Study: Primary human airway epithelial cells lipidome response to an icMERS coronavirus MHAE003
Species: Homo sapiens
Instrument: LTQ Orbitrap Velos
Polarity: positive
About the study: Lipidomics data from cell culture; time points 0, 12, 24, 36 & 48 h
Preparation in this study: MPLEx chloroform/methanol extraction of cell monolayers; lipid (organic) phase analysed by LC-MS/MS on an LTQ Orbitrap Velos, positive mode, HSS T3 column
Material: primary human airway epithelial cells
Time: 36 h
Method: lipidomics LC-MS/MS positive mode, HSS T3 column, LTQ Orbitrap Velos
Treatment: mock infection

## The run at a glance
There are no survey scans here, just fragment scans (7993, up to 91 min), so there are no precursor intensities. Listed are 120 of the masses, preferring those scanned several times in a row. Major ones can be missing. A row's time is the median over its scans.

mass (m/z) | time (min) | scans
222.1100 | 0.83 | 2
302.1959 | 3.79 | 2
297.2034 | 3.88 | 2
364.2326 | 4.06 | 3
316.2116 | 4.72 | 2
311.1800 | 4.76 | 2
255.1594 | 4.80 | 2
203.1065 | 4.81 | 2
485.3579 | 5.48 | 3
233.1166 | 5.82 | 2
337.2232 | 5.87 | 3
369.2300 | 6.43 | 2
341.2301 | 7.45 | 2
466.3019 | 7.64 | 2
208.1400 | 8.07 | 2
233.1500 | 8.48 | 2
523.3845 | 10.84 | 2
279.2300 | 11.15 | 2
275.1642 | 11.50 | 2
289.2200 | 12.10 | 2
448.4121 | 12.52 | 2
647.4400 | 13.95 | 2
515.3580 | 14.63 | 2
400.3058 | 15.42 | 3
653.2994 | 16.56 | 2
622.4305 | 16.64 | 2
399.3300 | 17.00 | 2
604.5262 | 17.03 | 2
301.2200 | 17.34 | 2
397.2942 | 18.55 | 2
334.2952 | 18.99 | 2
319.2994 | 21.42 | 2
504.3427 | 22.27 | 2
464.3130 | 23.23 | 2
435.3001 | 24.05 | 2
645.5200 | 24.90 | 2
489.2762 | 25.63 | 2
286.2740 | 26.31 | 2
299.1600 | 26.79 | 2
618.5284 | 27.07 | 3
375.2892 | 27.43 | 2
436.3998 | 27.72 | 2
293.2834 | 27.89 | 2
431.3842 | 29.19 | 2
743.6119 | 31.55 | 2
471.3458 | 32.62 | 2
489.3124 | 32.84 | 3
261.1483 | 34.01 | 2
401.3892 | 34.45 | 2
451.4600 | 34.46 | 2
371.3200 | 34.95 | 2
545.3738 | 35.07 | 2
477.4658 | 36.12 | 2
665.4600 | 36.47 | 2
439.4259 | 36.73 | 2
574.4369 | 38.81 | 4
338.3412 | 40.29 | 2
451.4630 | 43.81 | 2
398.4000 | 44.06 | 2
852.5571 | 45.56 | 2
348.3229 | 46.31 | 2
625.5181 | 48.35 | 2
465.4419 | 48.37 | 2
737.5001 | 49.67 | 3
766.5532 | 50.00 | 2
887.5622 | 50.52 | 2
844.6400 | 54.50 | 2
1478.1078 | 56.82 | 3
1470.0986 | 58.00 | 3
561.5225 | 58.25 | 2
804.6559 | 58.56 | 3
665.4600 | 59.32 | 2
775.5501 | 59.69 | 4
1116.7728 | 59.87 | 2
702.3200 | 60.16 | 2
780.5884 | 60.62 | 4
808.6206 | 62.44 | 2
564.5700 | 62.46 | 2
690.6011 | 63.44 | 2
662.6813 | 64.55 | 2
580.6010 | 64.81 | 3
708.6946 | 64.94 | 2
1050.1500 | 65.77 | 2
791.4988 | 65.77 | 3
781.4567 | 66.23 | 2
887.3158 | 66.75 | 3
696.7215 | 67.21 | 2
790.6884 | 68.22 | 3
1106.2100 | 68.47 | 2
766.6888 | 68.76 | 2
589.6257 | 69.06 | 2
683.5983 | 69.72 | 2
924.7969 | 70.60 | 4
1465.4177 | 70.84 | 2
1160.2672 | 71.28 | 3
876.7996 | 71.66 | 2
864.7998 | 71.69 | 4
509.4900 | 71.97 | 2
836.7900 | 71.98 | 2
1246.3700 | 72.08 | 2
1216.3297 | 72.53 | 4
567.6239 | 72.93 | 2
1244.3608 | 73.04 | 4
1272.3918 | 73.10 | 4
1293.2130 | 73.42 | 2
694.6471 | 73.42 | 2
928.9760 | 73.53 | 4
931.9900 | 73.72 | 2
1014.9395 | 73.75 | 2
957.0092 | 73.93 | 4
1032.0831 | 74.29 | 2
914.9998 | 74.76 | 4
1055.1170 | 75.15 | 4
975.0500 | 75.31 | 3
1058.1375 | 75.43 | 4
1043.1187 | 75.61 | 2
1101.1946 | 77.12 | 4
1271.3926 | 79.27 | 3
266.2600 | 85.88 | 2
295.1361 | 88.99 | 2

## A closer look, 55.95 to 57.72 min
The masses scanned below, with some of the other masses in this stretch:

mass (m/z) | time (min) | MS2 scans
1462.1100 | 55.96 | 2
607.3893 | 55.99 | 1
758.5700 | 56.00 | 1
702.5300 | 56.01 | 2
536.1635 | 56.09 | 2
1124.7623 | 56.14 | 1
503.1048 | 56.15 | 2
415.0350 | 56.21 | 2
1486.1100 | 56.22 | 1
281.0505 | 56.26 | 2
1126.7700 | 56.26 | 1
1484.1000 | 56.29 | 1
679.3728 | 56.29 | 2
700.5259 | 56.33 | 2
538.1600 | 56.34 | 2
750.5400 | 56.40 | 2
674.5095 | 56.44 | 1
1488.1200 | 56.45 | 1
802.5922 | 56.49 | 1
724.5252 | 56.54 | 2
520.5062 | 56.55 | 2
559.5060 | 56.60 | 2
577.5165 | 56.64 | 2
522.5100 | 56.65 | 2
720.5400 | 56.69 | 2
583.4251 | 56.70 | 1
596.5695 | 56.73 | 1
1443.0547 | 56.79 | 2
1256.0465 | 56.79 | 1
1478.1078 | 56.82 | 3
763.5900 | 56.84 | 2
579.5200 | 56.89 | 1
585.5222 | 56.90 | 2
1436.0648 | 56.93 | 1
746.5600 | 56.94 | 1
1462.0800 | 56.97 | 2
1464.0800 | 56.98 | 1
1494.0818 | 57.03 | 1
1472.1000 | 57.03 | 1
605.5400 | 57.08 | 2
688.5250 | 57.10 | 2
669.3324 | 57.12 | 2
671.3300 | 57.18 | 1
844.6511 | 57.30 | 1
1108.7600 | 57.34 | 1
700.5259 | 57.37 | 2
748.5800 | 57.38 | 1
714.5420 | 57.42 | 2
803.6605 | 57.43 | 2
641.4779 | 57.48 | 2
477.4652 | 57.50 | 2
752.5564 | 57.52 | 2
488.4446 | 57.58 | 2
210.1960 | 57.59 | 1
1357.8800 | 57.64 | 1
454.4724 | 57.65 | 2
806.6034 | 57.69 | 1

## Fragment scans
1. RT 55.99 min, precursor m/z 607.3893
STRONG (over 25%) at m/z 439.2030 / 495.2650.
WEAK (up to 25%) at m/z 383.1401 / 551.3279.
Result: Likely formula C38H55O4P ([M+H]+, ion C38H56O4P+).
Structure candidates for C38H55O4P [M+H]+, most likely first:
CC(C)(C)c1ccc(OP(=O)(Oc2ccc(C(C)(C)C)cc2C(C)(C)C)Oc2ccc(C(C)(C)C)cc2C(C)(C)C)cc1 (in silico), p=16%
(2-tert-butylphenyl) bis(2,4-ditert-butylphenyl) phosphate, CC(C)(C)c1ccc(OP(=O)(Oc2ccccc2C(C)(C)C)Oc2ccc(C(C)(C)C)cc2C(C)(C)C)c(C(C)(C)C)c1, p=4%
something else, p=80%
Assigned peaks:
383.1401 C22H24O4P+
439.2030 C26H32O4P+
495.2650 C30H40O4P+
551.3279 C34H48O4P+ loss of C4H8

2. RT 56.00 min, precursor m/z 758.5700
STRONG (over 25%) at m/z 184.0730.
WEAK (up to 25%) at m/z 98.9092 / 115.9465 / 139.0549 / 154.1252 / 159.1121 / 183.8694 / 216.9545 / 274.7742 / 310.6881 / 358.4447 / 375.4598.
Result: Fragments are those of a phosphatidylcholine. Mass fits PC 34:2, C42H80NO8P, as [M+H]+.
Assigned peaks:
139.0549 C11H7+
184.0730 C5H15NO4P+

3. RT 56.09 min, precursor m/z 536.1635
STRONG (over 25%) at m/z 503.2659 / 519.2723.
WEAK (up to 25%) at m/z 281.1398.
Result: Likely siloxane background ion. This scan alone may not settle the call.

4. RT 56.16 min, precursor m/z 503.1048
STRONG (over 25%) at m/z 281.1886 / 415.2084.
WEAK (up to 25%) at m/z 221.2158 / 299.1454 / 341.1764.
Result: Likely siloxane background ion. This scan alone may not settle the call.

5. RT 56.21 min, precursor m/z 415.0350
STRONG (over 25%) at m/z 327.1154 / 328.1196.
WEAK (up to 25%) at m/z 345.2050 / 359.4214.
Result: Likely inorganic or metal-containing ion. This scan alone may not settle the call.

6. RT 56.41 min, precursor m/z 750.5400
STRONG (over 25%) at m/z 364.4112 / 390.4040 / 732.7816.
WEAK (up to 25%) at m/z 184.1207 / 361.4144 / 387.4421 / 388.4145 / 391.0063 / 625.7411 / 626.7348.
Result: Best ion formula, uncertain: C43H77NO7P+. This scan alone may not settle the call. Much of the strong signal is not assigned to this ion.

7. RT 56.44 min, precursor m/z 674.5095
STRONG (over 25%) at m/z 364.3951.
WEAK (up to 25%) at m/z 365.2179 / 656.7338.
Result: Best ion formula, uncertain: C37H73NO7P+.
Assigned peaks:
364.3951 C25H50N+

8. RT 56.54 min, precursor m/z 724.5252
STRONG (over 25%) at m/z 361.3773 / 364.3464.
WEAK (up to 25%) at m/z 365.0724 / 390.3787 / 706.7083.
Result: Composition C41H75NO7P+; not identified further. This scan alone may not settle the call. Much of the strong signal is not assigned to this ion.

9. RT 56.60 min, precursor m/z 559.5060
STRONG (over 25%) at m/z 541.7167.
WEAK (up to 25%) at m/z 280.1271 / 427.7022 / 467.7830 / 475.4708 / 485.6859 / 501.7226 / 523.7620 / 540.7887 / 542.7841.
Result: Best ion formula, uncertain: C37H67O3+. This ion alone may not settle the call. Much of the strong signal is not assigned to this ion.

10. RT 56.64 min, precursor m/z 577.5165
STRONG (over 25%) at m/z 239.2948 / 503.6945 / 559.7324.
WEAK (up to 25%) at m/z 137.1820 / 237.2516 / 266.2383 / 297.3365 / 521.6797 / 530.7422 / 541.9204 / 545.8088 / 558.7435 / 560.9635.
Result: Composition C37H69O4+; not identified further. This scan alone may not settle the call.

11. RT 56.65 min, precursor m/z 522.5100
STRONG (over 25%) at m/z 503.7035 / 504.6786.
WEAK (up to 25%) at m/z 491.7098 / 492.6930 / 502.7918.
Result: Likely inorganic or metal-containing ion.

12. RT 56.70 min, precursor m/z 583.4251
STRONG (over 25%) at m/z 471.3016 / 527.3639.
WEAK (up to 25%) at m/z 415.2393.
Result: Likely formula C37H59O3P ([M+H]+, ion C37H60O3P+). This scan alone may not settle the call.
Structure candidates for C37H59O3P [M+H]+, most likely first:
CCCCC(CC)COP1Oc2c(cc(C(C)(C)C)cc2C(C)(C)C)Cc2cc(C(C)(C)C)cc(C(C)(C)C)c2O1, p=14%
CCCCCCCCOP1Oc2c(cc(C(C)(C)C)cc2C(C)(C)C)Cc2cc(C(C)(C)C)cc(C(C)(C)C)c2O1, p=8%
something else, p=78%
Assigned peaks:
415.2393 C25H36O3P+
471.3016 C29H44O3P+
527.3639 C33H52O3P+ loss of C4H8

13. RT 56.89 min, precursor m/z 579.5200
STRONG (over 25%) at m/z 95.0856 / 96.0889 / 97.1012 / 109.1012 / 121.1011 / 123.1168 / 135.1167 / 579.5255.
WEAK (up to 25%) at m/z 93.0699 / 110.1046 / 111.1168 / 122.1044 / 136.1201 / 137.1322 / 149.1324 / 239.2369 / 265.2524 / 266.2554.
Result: Small ions: 149.1324 C11H17+, 137.1322 C10H17+, 135.1167 C10H15+, 123.1168 C9H15+, 121.1011 C9H13+, 111.1168 C8H15+, 109.1012 C8H13+, 97.1012 C7H13+, 95.0856 C7H11+, 93.0699 C7H9+. Formula: undetermined. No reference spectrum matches.

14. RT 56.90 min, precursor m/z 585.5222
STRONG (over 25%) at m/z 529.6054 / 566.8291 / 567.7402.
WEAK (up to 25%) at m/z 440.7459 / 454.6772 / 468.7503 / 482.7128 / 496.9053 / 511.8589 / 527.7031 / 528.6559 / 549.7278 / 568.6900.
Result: Composition C39H69O3+; not identified further. This ion alone may not settle the call. Much of the strong signal is not assigned to this ion.

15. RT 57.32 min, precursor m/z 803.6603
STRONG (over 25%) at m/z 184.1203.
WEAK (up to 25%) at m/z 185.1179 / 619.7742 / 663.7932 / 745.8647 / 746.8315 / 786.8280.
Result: Likely the lipid SM 40:1;O3 (C45H91N2O7P, [M+H]+). This scan alone may not settle the call.
Assigned peaks:
185.1179 C10H17O3+

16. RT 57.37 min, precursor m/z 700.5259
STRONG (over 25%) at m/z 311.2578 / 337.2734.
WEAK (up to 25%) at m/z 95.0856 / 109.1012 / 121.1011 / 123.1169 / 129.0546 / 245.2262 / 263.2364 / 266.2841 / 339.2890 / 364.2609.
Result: PE O-34:3, C39H74NO7P, [M+H]+ (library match).
Assigned peaks:
95.0856 C7H11+
109.1012 C8H13+
121.1011 C9H13+
123.1169 C9H15+
245.2262 C18H29+
263.2364 C18H31O+
266.2841 C18H36N+
311.2578 C19H35O3+
337.2734 C21H37O3+
339.2890 C21H39O3+

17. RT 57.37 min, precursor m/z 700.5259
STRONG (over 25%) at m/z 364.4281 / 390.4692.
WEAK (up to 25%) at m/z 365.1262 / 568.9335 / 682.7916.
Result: Best ion formula, uncertain: C39H75NO7P+. Much of the strong signal is not assigned to this ion.

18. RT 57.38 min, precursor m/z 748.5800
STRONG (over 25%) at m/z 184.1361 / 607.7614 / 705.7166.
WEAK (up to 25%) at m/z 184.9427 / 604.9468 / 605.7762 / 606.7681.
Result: Best ion formula, uncertain: C41H83NO8P+. This scan alone may not settle the call. Much of the strong signal is not assigned to this ion.

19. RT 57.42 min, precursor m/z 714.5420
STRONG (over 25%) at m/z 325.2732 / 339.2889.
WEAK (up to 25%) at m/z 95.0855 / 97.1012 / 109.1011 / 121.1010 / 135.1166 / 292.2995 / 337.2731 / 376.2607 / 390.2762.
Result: Likely formula C40H76NO7P ([M+H]+, ion C40H77NO7P+).
Assigned peaks:
95.0855 C7H11+
97.1012 C7H13+
109.1011 C8H13+
121.1010 C9H13+
135.1166 C10H15+
292.2995 C20H38N+
325.2732 C20H37O3+
337.2731 C21H37O3+
339.2889 C21H39O3+

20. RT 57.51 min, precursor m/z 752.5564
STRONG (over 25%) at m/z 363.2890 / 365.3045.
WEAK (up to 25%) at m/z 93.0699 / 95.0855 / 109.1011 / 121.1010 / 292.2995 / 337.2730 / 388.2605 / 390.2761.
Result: Composition C43H79NO7P+; not identified further.
Assigned peaks:
93.0699 C7H9+
95.0855 C7H11+
109.1011 C8H13+
121.1010 C9H13+
292.2995 C20H38N+
337.2730 C21H37O3+
363.2890 C23H39O3+
365.3045 C23H41O3+

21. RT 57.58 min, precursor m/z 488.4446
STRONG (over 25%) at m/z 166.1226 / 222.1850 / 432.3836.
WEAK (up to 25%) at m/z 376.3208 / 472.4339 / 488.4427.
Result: Likely formula C32H57NO2 ([M+H]+, ion C32H58NO2+).
Structure candidates for C32H57NO2 [M+H]+, most likely first:
CCCCCCCCCCCCCCCCCC(=O)Nc1cc(C(C)(C)C)cc(C(C)(C)C)c1O (in silico), p=15%
N-(3,5-ditert-butyl-4-hydroxyphenyl)octadecanamide, CCCCCCCCCCCCCCCCCC(=O)Nc1cc(C(C)(C)C)c(O)c(C(C)(C)C)c1, p=9%
something else, p=76%
Assigned peaks:
166.1226 C10H16NO+
222.1850 C14H24NO+
376.3208 C24H42NO2+
432.3836 C28H50NO2+ loss of C4H8
488.4427 precursor

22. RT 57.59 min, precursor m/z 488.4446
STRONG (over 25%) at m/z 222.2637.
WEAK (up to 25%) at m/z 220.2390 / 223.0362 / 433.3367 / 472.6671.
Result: Composition C32H58NO2+; not identified further. This scan alone may not settle the call. Much of the strong signal is not assigned to this ion.

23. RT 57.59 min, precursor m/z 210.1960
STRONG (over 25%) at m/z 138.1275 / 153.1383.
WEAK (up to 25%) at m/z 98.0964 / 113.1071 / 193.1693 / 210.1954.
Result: Likely formula C12H23N3 ([M+H]+, ion C12H24N3+).
Assigned peaks:
98.0964 C6H12N+
113.1071 C6H13N2+ loss of C6H11N
138.1275 C9H16N+ loss of C3H8N2
153.1383 C9H17N2+ loss of C3H7N
193.1693 C12H21N2+ loss of NH3
210.1954 precursor

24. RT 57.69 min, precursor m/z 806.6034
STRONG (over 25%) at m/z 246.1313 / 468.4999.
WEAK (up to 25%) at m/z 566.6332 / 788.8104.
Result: Best ion formula, uncertain: C47H85NO7P+. This scan alone may not settle the call.

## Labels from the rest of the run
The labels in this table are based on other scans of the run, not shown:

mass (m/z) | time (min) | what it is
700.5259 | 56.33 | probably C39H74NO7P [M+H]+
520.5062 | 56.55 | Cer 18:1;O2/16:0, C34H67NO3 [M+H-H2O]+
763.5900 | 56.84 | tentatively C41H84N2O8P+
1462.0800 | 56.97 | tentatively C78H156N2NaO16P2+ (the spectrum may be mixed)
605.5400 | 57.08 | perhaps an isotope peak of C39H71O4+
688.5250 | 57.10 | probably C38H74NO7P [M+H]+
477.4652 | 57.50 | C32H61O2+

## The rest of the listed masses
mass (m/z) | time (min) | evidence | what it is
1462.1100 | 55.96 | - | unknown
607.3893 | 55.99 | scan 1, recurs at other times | probably C38H55O4P [M+H]+ (perhaps background, or a peak's tail)
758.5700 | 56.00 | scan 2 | PC 34:2, C42H80NO8P [M+H]+
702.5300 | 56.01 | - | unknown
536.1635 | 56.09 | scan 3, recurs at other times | probably a siloxane background ion (perhaps background, or a peak's tail)
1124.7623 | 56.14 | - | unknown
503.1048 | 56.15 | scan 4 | probably a siloxane background ion
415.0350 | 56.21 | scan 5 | probably an inorganic or metal-containing ion
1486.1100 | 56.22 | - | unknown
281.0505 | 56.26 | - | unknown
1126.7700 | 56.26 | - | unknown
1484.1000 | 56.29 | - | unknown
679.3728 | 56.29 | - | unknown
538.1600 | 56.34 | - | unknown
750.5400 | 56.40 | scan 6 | tentatively C43H77NO7P+ (the spectrum may be mixed)
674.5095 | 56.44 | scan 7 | tentatively C37H73NO7P+
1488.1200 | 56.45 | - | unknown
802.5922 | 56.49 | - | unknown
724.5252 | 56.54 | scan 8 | probably C41H75NO7P+ (the spectrum may be mixed)
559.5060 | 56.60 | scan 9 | tentatively C37H67O3+ (the spectrum may be mixed)
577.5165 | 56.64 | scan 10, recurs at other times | probably C37H69O4+ (perhaps background, or a peak's tail)
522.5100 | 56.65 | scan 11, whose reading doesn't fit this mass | unknown
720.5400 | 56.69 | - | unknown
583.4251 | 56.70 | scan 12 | probably C37H59O3P [M+H]+
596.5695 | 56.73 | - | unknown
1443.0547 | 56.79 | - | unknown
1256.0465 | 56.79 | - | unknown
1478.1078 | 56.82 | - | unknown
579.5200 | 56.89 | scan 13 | unknown
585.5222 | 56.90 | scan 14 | probably C39H69O3+ (the spectrum may be mixed)
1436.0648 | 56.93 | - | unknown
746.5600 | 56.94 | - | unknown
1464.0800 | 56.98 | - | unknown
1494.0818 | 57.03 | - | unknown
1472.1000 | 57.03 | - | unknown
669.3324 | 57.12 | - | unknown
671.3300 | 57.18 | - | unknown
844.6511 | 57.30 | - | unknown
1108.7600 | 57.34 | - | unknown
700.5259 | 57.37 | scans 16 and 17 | putatively PE O-34:3, C39H74NO7P [M+H]+
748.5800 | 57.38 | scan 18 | tentatively C41H83NO8P+ (the spectrum may be mixed)
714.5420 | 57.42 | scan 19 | probably C40H76NO7P [M+H]+
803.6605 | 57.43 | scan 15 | likely SM 40:1;O3, C45H91N2O7P [M+H]+
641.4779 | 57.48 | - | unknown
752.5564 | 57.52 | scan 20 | C43H79NO7P+
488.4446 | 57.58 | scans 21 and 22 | probably C32H57NO2 [M+H]+
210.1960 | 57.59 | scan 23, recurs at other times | probably C12H23N3 [M+H]+ (perhaps background, or a peak's tail)
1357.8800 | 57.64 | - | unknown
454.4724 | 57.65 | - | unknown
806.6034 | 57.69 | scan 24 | tentatively C47H85NO7P+